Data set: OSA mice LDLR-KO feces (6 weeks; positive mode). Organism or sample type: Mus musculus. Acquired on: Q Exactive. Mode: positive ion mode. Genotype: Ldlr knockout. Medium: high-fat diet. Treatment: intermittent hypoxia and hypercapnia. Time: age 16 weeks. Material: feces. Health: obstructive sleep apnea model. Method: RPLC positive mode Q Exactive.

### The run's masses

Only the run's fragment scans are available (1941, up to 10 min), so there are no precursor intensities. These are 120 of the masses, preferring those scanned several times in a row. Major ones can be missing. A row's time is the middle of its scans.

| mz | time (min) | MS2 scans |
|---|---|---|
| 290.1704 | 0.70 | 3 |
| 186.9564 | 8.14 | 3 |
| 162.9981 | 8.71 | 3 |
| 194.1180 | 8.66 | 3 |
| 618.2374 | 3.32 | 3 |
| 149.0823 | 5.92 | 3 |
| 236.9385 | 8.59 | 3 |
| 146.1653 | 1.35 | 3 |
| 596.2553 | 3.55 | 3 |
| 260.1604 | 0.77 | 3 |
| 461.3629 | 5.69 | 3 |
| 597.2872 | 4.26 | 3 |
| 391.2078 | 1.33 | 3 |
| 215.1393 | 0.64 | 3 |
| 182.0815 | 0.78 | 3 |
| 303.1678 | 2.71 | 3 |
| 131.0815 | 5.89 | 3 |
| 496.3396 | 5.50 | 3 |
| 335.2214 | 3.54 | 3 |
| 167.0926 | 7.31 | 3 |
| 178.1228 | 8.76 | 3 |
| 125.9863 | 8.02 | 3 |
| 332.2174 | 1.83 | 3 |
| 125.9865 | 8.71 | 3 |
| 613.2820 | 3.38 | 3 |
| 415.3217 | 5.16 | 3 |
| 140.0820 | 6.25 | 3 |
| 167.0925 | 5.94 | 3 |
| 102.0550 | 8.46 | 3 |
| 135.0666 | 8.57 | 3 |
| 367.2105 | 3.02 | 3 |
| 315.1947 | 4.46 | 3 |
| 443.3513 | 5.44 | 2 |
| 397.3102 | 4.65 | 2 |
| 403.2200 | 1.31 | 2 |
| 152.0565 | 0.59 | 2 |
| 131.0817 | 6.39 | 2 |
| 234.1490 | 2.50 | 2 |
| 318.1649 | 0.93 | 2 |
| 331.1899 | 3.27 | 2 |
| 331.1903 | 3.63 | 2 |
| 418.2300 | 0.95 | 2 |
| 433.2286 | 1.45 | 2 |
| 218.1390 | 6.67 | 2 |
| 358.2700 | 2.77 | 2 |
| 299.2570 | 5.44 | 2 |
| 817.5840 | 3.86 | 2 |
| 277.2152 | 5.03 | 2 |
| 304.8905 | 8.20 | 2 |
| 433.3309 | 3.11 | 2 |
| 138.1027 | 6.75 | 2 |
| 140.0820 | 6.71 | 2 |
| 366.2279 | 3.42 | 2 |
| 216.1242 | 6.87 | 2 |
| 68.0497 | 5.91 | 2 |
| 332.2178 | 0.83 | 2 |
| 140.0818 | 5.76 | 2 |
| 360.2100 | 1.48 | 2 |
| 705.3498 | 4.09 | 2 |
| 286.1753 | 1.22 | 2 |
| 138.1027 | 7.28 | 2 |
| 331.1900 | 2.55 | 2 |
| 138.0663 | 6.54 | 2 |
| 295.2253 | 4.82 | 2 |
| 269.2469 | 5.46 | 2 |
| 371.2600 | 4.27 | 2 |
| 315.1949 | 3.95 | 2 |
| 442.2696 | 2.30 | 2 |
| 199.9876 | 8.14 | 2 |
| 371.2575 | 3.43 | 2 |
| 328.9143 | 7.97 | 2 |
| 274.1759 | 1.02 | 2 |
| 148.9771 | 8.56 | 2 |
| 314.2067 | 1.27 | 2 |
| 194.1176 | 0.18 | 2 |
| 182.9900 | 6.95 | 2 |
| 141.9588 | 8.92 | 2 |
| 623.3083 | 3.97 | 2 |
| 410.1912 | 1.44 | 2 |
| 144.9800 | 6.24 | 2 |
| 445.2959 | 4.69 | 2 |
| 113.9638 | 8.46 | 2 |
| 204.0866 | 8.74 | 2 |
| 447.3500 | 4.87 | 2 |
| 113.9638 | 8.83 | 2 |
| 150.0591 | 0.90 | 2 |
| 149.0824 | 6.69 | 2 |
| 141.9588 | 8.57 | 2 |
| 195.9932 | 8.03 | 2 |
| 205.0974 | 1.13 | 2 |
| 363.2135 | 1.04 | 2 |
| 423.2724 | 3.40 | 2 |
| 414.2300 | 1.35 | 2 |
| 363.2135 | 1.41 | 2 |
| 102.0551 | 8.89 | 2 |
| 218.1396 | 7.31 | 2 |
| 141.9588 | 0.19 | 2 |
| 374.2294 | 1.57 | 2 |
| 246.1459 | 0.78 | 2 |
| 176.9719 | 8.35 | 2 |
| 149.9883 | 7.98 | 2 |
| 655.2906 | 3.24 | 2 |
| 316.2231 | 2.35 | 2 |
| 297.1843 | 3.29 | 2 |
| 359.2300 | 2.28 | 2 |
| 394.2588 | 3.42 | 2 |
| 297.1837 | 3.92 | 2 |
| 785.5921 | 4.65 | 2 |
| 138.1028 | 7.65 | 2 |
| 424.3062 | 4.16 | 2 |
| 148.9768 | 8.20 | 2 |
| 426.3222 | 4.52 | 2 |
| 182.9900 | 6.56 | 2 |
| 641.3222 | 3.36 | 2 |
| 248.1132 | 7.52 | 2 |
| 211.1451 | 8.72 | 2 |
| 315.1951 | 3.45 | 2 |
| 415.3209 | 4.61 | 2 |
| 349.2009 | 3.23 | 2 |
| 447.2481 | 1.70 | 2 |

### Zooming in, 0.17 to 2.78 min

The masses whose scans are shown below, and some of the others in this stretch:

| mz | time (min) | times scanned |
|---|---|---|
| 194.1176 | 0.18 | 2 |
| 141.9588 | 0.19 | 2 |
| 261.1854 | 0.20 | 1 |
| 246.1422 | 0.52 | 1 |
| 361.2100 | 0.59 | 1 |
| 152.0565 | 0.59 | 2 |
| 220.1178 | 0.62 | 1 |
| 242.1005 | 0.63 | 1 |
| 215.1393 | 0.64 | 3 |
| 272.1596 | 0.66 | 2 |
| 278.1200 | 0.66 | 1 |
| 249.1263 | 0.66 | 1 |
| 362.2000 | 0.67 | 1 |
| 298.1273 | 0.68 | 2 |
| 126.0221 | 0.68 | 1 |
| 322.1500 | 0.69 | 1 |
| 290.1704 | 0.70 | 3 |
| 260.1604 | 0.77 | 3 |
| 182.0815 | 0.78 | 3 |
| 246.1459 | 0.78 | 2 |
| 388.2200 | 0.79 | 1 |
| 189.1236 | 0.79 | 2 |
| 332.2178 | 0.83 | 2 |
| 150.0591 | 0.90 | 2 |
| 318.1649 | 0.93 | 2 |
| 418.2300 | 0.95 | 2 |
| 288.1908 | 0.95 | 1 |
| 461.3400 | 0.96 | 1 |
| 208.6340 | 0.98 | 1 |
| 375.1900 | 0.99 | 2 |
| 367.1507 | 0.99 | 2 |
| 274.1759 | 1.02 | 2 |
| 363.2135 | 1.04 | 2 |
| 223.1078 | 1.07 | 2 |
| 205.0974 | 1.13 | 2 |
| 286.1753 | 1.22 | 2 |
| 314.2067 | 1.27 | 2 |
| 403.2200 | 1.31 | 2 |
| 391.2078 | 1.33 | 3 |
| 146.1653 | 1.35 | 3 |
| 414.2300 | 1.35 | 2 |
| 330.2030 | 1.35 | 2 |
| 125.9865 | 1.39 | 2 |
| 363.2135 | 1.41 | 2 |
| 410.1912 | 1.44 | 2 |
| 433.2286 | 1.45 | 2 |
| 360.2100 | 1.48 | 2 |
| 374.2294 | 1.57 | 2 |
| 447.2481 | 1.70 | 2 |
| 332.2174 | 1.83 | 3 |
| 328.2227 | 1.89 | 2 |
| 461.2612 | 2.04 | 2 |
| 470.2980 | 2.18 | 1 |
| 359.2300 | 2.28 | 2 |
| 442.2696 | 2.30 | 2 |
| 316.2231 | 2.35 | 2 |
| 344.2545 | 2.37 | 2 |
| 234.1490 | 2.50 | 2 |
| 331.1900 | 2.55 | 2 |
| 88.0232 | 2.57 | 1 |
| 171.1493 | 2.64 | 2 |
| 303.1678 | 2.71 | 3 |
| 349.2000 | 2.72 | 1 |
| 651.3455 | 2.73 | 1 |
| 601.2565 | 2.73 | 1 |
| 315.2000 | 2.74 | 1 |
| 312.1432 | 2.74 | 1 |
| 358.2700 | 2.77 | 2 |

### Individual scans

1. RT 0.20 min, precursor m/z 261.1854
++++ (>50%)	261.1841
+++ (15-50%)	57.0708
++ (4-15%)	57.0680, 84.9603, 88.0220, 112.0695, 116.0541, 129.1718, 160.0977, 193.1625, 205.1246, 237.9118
Best ion formula, uncertain: C17H25O2+. The call may need more than this one scan.

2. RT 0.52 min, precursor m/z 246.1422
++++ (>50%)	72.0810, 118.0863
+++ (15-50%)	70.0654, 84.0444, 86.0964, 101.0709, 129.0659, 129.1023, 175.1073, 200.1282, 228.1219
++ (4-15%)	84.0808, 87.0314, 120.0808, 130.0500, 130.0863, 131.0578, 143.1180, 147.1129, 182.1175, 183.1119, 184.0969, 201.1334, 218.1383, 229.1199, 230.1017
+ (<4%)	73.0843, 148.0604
Low-mass fragments fit 118.0863 C5H12NO2+, 86.0964 C5H12N+, 72.0810 C4H10N+. Often a marker: 86.0964 (leucine or isoleucine immonium); isomers are possible. No confident formula. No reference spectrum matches.

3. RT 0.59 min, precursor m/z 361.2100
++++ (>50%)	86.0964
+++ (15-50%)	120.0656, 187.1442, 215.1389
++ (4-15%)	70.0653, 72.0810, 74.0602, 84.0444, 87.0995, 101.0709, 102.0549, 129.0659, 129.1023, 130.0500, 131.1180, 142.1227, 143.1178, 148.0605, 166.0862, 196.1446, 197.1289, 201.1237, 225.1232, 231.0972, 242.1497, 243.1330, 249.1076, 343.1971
Tentatively Leu-Gln-Thr, CC(C)CC(N)C(=O)NC(CCC(N)=O)C(=O)NC(C(=O)O)C(C)O or a related isomer (C15H28N4O6, [M+H]+). (p = 0.52).
Chance of each structure for C15H28N4O6 [M+H]+:
  Leu-Gln-Thr, CC(C)CC(N)C(=O)NC(CCC(N)=O)C(=O)NC(C(=O)O)C(C)O 33%
  Leu-Thr-Gln, CC(C)CC(N)C(=O)NC(C(=O)NC(CCC(N)=O)C(=O)O)C(C)O 5%
  Ile-Gln-Thr, CCC(C)C(N)C(=O)NC(CCC(N)=O)C(=O)NC(C(=O)O)C(C)O 5%
  other 57%
Fragment ions:
  70.0653 C4H8N+
  72.0810 C4H10N+
  74.0602 C3H8NO+
  84.0444 C4H6NO+
  86.0964 C5H12N+
  101.0709 C4H9N2O+
  102.0549 C4H8NO2+
  120.0656 C4H10NO3+
  129.0659 C5H9N2O2+
  129.1023 C6H13N2O+
  130.0500 C5H8NO3+
  131.1180 C6H15N2O+
  142.1227 C8H16NO+
  143.1178 C7H15N2O+
  148.0605 C5H10NO4+
  166.0862 C9H12NO2+
  187.1442 C9H19N2O2+
  196.1446 C10H18N3O+
  197.1289 C10H17N2O2+
  201.1237 C9H17N2O3+
  215.1389 C10H19N2O3+
  225.1232 C11H17N2O3+
  231.0972 C9H15N2O5+
  242.1497 C11H20N3O3+
  243.1330 C11H19N2O4+
  249.1076 C9H17N2O6+
  343.1971 C15H27N4O5+ loss of H2O

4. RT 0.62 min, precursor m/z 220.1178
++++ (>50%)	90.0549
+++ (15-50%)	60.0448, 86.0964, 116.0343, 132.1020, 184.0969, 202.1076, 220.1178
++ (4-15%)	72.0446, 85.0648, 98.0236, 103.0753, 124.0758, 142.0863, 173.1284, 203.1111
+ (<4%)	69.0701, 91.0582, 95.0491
[M+H]+ of C9H17NO5. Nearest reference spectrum pantothenic acid, CC(C)(CO)C(O)C(=O)NCCC(=O)O; the fit is partial, so an isomer is as likely. Compound class: Organic oxygen compounds / Organooxygen compounds.
Fragment ions:
  69.0701 C5H9+
  72.0446 C3H6NO+
  85.0648 C5H9O+
  86.0964 C5H12N+
  90.0549 C3H8NO2+
  95.0491 C6H7O+
  98.0236 C4H4NO2+
  103.0753 C5H11O2+
  116.0343 C4H6NO3+
  124.0758 C7H10NO+
  142.0863 C7H12NO2+ loss of C2H6O3
  184.0969 C9H14NO3+ loss of 2 H2O
  202.1076 C9H16NO4+ loss of H2O
  220.1178 C9H18NO5+ (precursor)

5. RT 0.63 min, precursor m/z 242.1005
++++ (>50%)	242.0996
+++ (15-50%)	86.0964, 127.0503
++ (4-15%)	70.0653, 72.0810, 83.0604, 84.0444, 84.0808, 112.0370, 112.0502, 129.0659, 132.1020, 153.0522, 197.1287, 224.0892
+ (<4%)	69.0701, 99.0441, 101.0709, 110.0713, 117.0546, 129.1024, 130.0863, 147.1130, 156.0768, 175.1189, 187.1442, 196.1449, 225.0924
Appears at about the same time as scan 4, and together they fit one molecule, C9H17NO5, as [M+H]+ there and [M+Na]+ here. [M+Na]+ of C9H17NO5; best candidate, uncertain: pantothenic acid, CC(C)(CO)C(O)C(=O)NCCC(=O)O. (p = 0.57).
Chance of each structure for C9H17NO5 [M+Na]+:
  pantothenic acid, CC(C)(CO)C(O)C(=O)NCCC(=O)O 57%
  other 43%
Fragment ions:
  69.0701 C5H9+
  70.0653 C4H8N+
  72.0810 C4H10N+
  84.0444 C4H6NO+
  84.0808 C5H10N+
  86.0964 C5H12N+
  99.0441 C5H7O2+
  112.0370 C3H7NNaO2+
  117.0546 C5H9O3+
  130.0863 C6H12NO2+
  132.1020 C6H14NO2+
  153.0522 C6H10NaO3+ loss of C3H7NO2
  224.0892 C9H15NNaO4+ loss of H2O
  242.0996 C9H17NNaO5+ (precursor)

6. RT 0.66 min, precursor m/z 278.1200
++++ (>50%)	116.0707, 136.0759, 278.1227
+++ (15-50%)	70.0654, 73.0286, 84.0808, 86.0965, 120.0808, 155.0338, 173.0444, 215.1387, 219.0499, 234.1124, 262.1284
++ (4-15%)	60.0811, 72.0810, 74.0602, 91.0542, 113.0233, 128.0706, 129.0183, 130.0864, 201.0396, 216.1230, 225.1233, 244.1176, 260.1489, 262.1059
Low-mass fragments fit 120.0808 C8H10N+, 116.0707 C5H10NO2+, 91.0542 C7H7+, 86.0965 C5H12N+, 84.0808 C5H10N+, 74.0602 C3H8NO+, 73.0286 C3H5O2+, 72.0810 C4H10N+, 70.0654 C4H8N+, 60.0811 C3H10N+. Often a marker: 120.0808 (phenylalanine immonium), 86.0965 (leucine or isoleucine immonium), 84.0808 (lysine or pipecolate immonium); isomers are possible. No confident formula. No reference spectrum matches.

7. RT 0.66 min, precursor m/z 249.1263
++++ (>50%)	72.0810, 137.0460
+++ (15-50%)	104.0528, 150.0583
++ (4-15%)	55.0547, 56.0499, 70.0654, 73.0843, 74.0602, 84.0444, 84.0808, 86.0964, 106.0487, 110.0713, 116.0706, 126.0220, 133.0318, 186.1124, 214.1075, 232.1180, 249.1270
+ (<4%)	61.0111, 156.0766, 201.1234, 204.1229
[M+H]+ of C10H20N2O3S; probably CSCCC(NC(=O)C(N)C(C)C)C(=O)O or a near isomer. (p = 0.71). Class: Carboxylic acids and derivatives.
Fragment ions:
  55.0547 C4H7+
  56.0499 C3H6N+
  70.0654 C4H8N+
  72.0810 C4H10N+
  74.0602 C3H8NO+
  84.0444 C4H6NO+
  84.0808 C5H10N+
  86.0964 C5H12N+
  104.0528 C4H10NS+
  106.0487 C3H8NO3+
  116.0706 C5H10NO2+
  126.0220 C2H8NO3S+
  133.0318 C5H9O2S+
  150.0583 C5H12NO2S+ loss of C5H9NO
  186.1124 C9H16NO3+ loss of CH5NS
  249.1270 C10H21N2O3S+ (precursor)

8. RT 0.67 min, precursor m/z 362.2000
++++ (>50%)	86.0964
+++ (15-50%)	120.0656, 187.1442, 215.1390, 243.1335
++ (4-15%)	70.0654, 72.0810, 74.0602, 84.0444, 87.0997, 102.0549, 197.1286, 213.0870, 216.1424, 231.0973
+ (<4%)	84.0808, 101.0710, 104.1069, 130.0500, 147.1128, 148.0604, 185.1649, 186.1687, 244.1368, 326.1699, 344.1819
Low-mass fragments fit 120.0656 C4H10NO3+, 102.0549 C4H8NO2+, 86.0964 C5H12N+, 84.0444 C4H6NO+, 74.0602 C3H8NO+, 72.0810 C4H10N+, 70.0654 C4H8N+. Often a marker: 86.0964 (leucine or isoleucine immonium); isomers are possible. No confident formula. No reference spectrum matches.

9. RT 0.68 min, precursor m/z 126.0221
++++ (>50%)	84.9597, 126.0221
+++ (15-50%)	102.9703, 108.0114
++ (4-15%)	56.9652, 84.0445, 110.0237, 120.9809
The ion is C2H8NO3S+. Much of the strong signal is not assigned to this ion.

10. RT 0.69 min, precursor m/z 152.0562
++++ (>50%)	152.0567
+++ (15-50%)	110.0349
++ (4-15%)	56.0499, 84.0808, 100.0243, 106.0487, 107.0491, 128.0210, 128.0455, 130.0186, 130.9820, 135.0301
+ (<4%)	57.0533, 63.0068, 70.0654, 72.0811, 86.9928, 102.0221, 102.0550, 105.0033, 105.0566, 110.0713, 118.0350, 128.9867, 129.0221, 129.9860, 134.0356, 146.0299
The ion is C5H6N5O+.

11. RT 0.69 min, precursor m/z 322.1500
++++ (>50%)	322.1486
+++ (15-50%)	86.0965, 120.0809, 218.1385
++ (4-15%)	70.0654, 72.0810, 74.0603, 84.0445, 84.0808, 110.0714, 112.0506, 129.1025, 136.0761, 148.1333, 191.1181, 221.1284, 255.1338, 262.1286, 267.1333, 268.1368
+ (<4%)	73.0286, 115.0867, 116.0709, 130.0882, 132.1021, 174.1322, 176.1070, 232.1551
C13H24NO8+; most likely C13H24NO8 as [M]+. No structure assigned. (p = 0.80).
Chance of each structure for C13H24NO8 [M]+:
  C[N+](C)(C)CCOCCOC(=O)CC(O)(CC(=O)O)C(=O)O (in silico) 15%
  other 85%
Fragment ions:
  70.0654 C4H8N+
  72.0810 C4H10N+
  73.0286 C3H5O2+
  74.0603 C3H8NO+
  84.0445 C4H6NO+
  84.0808 C5H10N+
  86.0965 C5H12N+
  116.0709 C5H10NO2+
  120.0809 C8H10N+
  132.1021 C6H14NO2+
  136.0761 C8H10NO+
  148.1333 C7H18NO2+
  176.1070 C11H14NO+
  218.1385 C10H20NO4+
  232.1551 C11H22NO4+ loss of C2H2O4
  262.1286 C11H20NO6+ loss of C2H4O2
  322.1486 C13H24NO8+ (precursor)

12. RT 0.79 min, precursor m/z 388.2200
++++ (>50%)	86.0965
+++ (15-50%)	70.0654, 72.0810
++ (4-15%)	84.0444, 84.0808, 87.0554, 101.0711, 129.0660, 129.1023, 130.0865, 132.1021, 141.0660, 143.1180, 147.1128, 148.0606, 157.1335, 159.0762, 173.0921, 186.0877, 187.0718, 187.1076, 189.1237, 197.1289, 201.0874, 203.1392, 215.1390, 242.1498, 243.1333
Low-mass fragments fit 101.0711 C4H9N2O+, 87.0554 C3H7N2O+, 86.0965 C5H12N+, 84.0808 C5H10N+, 84.0444 C4H6NO+, 72.0810 C4H10N+, 70.0654 C4H8N+. Often a marker: 86.0965 (leucine or isoleucine immonium), 70.0654 (proline immonium); isomers are possible. No confident formula. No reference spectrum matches.

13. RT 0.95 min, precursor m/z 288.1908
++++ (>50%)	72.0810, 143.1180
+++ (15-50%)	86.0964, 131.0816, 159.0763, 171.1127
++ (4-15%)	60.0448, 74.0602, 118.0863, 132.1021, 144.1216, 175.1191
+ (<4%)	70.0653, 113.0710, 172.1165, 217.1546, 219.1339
Tentatively Ala-Val-Val, CC(N)C(=O)NC(C(=O)NC(C(=O)O)C(C)C)C(C)C or a related isomer (C13H25N3O4, [M+H]+). (p = 0.61).
Fragment ions:
  60.0448 C2H6NO+
  72.0810 C4H10N+
  74.0602 C3H8NO+
  86.0964 C5H12N+
  118.0863 C5H12NO2+
  131.0816 C5H11N2O2+
  132.1021 C6H14NO2+
  143.1180 C7H15N2O+
  159.0763 C6H11N2O3+
  171.1127 C8H15N2O2+

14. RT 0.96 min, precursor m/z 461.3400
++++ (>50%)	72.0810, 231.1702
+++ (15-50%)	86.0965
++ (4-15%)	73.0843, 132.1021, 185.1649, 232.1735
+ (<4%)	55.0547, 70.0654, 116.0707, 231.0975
Low-mass fragments fit 86.0965 C5H12N+, 72.0810 C4H10N+. Often a marker: 86.0965 (leucine or isoleucine immonium); isomers are possible. Formula candidates: C24H49N2O4S+, score 0.23. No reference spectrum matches.

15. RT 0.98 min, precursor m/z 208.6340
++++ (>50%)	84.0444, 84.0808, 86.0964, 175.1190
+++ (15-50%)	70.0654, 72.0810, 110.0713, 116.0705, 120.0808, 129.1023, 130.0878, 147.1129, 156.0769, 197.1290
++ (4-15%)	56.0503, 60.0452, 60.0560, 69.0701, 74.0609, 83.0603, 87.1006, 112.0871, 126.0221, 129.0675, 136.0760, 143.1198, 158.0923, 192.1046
No confident formula. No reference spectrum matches.

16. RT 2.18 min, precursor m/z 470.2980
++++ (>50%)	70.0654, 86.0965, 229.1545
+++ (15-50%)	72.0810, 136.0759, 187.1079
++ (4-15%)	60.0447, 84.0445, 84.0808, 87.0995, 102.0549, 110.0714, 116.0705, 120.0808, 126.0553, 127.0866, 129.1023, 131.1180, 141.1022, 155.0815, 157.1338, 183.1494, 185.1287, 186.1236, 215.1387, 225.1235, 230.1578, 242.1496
Tentatively CCC(C)C(NC(=O)C1CCCN1C(=O)C(CCC(N)=O)NC(=O)C(N)CC(C)C)C(=O)O or a related isomer (C22H39N5O6, [M+H]+). (p = 0.52).
Fragment ions:
  60.0447 C2H6NO+
  70.0654 C4H8N+
  72.0810 C4H10N+
  84.0445 C4H6NO+
  84.0808 C5H10N+
  86.0965 C5H12N+
  102.0549 C4H8NO2+
  110.0714 C5H8N3+
  116.0705 C5H10NO2+
  120.0808 C8H10N+
  126.0553 C6H8NO2+
  127.0866 C6H11N2O+
  129.1023 C6H13N2O+
  131.1180 C6H15N2O+
  136.0759 C8H10NO+
  141.1022 C7H13N2O+
  155.0815 C7H11N2O2+
  157.1338 C8H17N2O+
  183.1494 C10H19N2O+
  185.1287 C9H17N2O2+
  186.1236 C8H16N3O2+
  187.1079 C8H15N2O3+
  215.1387 C10H19N2O3+
  225.1235 C11H17N2O3+
  229.1545 C11H21N2O3+
  242.1496 C11H20N3O3+

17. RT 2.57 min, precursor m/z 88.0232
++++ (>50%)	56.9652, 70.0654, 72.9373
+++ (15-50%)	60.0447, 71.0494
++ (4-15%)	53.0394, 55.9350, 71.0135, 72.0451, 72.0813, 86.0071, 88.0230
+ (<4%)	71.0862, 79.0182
No confident formula. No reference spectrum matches.

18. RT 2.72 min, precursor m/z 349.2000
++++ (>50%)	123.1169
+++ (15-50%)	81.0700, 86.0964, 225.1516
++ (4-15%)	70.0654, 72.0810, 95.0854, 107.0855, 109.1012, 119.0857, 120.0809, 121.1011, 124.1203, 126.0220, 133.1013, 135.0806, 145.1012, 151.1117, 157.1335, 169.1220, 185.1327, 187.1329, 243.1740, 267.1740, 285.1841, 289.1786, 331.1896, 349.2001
Mass differences fit H2O to 331.1896. Low-mass fragments fit 123.1169 C9H15+, 120.0809 C8H10N+, 119.0857 C9H11+, 107.0855 C8H11+, 95.0854 C7H11+, 86.0964 C5H12N+, 81.0700 C6H9+, 72.0810 C4H10N+, 70.0654 C4H8N+. Often a marker: 86.0964 (leucine or isoleucine immonium); isomers are possible. No confident formula. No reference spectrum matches.

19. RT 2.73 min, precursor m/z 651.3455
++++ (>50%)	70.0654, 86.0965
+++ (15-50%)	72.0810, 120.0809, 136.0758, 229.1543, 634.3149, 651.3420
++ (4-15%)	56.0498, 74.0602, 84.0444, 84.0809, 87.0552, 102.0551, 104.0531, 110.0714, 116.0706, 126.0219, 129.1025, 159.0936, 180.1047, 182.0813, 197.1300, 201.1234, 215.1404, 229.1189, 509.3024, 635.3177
Low-mass fragments fit 120.0809 C8H10N+, 116.0706 C5H10NO2+, 102.0551 C4H8NO2+, 87.0552 C3H7N2O+, 86.0965 C5H12N+, 84.0809 C5H10N+, 84.0444 C4H6NO+, 74.0602 C3H8NO+, 72.0810 C4H10N+, 70.0654 C4H8N+, 56.0498 C3H6N+. Often a marker: 120.0809 (phenylalanine immonium), 86.0965 (leucine or isoleucine immonium), 70.0654 (proline immonium); isomers are possible. No confident formula. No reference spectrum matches.

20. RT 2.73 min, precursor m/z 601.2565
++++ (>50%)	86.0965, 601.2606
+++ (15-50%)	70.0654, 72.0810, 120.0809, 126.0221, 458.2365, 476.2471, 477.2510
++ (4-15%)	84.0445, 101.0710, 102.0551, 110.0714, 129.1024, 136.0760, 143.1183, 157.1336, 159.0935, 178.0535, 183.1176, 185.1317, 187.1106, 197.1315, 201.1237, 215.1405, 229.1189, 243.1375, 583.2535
Low-mass fragments fit 120.0809 C8H10N+, 102.0551 C4H8NO2+, 101.0710 C4H9N2O+, 86.0965 C5H12N+, 84.0445 C4H6NO+, 72.0810 C4H10N+, 70.0654 C4H8N+. Often a marker: 120.0809 (phenylalanine immonium), 86.0965 (leucine or isoleucine immonium), 70.0654 (proline immonium); isomers are possible. No confident formula. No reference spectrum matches.

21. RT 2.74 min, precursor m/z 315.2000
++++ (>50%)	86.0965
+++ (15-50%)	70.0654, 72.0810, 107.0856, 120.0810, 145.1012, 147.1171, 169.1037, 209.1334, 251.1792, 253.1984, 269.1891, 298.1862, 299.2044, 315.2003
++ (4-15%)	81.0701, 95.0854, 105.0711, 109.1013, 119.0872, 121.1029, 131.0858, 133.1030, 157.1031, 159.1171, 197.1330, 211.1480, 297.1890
Mass differences fit H2O to 297.1890. Low-mass fragments fit 109.1013 C8H13+, 107.0856 C8H11+, 95.0854 C7H11+, 86.0965 C5H12N+, 81.0701 C6H9+, 72.0810 C4H10N+, 70.0654 C4H8N+. Often a marker: 86.0965 (leucine or isoleucine immonium), 70.0654 (proline immonium); isomers are possible. No confident formula. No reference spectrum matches.

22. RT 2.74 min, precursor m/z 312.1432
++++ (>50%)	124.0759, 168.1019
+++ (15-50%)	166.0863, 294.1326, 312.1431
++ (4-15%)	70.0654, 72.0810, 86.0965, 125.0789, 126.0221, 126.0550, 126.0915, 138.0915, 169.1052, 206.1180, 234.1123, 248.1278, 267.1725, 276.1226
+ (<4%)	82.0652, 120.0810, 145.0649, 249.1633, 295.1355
C15H22NO6+; most likely C15H21NO6 as [M+H]+. No structure assigned. (p = 0.81).
Fragment ions:
  70.0654 C4H8N+
  72.0810 C4H10N+
  86.0965 C5H12N+
  124.0759 C7H10NO+
  126.0550 C6H8NO2+
  126.0915 C7H12NO+
  138.0915 C8H12NO+
  166.0863 C9H12NO2+
  168.1019 C9H14NO2+
  206.1180 C12H16NO2+
  234.1123 C13H16NO3+ loss of C2H6O3
  248.1278 C14H18NO3+ loss of CH2O2 + H2O
  276.1226 C15H18NO4+ loss of 2 H2O
  294.1326 C15H20NO5+ loss of H2O
  312.1431 C15H22NO6+ (precursor)

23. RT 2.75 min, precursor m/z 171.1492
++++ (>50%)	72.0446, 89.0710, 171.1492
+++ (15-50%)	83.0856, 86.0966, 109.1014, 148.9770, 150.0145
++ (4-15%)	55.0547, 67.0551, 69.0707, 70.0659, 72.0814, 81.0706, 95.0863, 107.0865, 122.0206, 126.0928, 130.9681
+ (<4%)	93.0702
[M+H]+ of C9H18N2O; best candidate, uncertain: 3-Cyclohexyl-1,1-dimethylurea, CN(C)C(=O)NC1CCCCC1. (p = 0.61).
Chance of each structure for C9H18N2O [M+H]+:
  3-Cyclohexyl-1,1-dimethylurea, CN(C)C(=O)NC1CCCCC1 61%
  other 39%
Fragment ions:
  55.0547 C4H7+
  67.0551 C5H7+
  69.0707 C5H9+
  70.0659 C4H8N+
  72.0446 C3H6NO+ loss of C6H13N
  72.0814 C4H10N+ loss of C5H9NO
  81.0706 C6H9+ loss of C3H10N2O
  83.0856 C6H11+ loss of C3H8N2O
  86.0966 C5H12N+ loss of C4H7NO
  89.0710 C3H9N2O+ loss of C6H10
  95.0863 C7H11+ loss of C2H8N2O
  107.0865 C8H11+
  109.1014 C8H13+ loss of CH6N2O
  171.1492 C9H19N2O+ (precursor)

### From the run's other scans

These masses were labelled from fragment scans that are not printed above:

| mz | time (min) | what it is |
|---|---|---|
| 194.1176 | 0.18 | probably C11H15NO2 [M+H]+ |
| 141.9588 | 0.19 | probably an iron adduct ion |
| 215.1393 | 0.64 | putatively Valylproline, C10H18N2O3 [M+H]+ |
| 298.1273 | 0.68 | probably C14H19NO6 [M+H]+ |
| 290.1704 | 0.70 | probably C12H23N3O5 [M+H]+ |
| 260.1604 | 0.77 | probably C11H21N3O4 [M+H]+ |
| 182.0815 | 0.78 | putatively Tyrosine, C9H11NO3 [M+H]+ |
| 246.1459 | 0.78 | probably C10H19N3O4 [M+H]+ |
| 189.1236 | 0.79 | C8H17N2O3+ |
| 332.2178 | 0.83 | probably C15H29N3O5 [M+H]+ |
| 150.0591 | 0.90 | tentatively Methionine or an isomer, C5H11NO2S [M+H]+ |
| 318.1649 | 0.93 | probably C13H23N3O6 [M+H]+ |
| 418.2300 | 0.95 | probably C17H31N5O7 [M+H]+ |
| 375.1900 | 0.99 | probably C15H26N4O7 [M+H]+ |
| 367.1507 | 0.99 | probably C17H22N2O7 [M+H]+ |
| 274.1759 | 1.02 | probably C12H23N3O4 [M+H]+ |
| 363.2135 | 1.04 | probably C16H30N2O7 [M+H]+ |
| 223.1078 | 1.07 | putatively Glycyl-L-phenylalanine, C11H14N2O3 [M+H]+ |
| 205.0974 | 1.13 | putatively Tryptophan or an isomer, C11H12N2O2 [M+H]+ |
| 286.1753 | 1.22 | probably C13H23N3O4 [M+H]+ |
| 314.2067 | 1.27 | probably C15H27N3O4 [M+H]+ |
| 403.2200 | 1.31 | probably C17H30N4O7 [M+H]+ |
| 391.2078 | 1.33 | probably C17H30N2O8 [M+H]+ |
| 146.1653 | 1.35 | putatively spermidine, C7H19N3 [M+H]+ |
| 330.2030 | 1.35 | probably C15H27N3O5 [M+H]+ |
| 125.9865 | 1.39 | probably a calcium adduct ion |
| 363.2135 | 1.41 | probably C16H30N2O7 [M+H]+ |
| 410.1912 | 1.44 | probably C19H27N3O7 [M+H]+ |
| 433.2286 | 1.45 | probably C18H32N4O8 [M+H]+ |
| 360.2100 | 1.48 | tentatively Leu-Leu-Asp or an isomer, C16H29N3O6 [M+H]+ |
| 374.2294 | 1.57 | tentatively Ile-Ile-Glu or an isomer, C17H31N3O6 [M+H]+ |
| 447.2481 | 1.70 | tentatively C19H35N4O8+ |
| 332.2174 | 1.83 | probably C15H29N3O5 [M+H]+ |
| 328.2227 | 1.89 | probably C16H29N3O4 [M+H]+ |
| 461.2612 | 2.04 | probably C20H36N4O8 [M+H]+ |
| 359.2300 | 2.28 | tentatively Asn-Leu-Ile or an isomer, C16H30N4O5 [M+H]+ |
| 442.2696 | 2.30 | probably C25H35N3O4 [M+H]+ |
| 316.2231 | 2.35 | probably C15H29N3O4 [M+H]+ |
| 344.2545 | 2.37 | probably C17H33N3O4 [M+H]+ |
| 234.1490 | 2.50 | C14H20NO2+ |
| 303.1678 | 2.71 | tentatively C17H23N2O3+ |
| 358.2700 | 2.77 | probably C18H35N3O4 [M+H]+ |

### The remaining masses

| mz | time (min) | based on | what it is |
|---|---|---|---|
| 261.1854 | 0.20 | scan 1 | tentatively C17H25O2+ |
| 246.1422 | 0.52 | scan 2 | unknown |
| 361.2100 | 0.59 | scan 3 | tentatively Leu-Gln-Thr or an isomer, C15H28N4O6 [M+H]+ |
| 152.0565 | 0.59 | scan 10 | probably C5H6N5O+ |
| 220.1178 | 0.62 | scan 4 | tentatively pantothenic acid or an isomer, C9H17NO5 [M+H]+ |
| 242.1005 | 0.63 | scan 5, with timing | probably [M+Na]+ of the molecule that gives 220.1178 (tentatively pantothenic acid or an isomer) |
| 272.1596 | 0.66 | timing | probably [M+H-H2O]+ of the molecule that gives 290.1704 (C12H23N3O5) |
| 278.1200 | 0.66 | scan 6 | unknown |
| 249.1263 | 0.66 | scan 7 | likely CSCCC(NC(=O)C(N)C(C)C)C(=O)O or an isomer, C10H20N2O3S [M+H]+ |
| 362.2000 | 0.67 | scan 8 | unknown |
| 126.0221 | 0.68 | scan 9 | probably C2H8NO3S+ (the spectrum may be mixed) |
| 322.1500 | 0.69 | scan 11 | probably C13H24NO8 [M]+ |
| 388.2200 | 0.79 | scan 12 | unknown |
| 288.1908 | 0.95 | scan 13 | tentatively Ala-Val-Val or an isomer, C13H25N3O4 [M+H]+ |
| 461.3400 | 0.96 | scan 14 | unknown |
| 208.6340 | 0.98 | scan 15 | unknown |
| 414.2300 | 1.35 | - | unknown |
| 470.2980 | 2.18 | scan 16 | tentatively CCC(C)C(NC(=O)C1CCCN1C(=O)C(CCC(N)=O)NC(=O)C(N)CC(C)C)C(=O)O or an isomer, C22H39N5O6 [M+H]+ |
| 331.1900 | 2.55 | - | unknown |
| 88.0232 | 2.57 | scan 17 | unknown |
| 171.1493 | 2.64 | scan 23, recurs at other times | tentatively 3-Cyclohexyl-1,1-dimethylurea, C9H18N2O [M+H]+ (perhaps background, or a peak's tail) |
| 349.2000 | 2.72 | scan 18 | unknown |
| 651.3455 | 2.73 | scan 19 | unknown |
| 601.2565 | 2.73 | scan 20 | unknown |
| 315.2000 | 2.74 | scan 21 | unknown |
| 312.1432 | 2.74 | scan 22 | probably C15H21NO6 [M+H]+ |

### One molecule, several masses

- At 0.62 min, 2 masses probably come from one molecule, tentatively pantothenic acid or an isomer (C9H17NO5): 220.1178 [M+H]+ and 242.1005 [M+Na]+.
- At 0.70 min, 2 masses probably come from one molecule, C12H23N3O5: 290.1704 [M+H]+ and 272.1596 [M+H-H2O]+.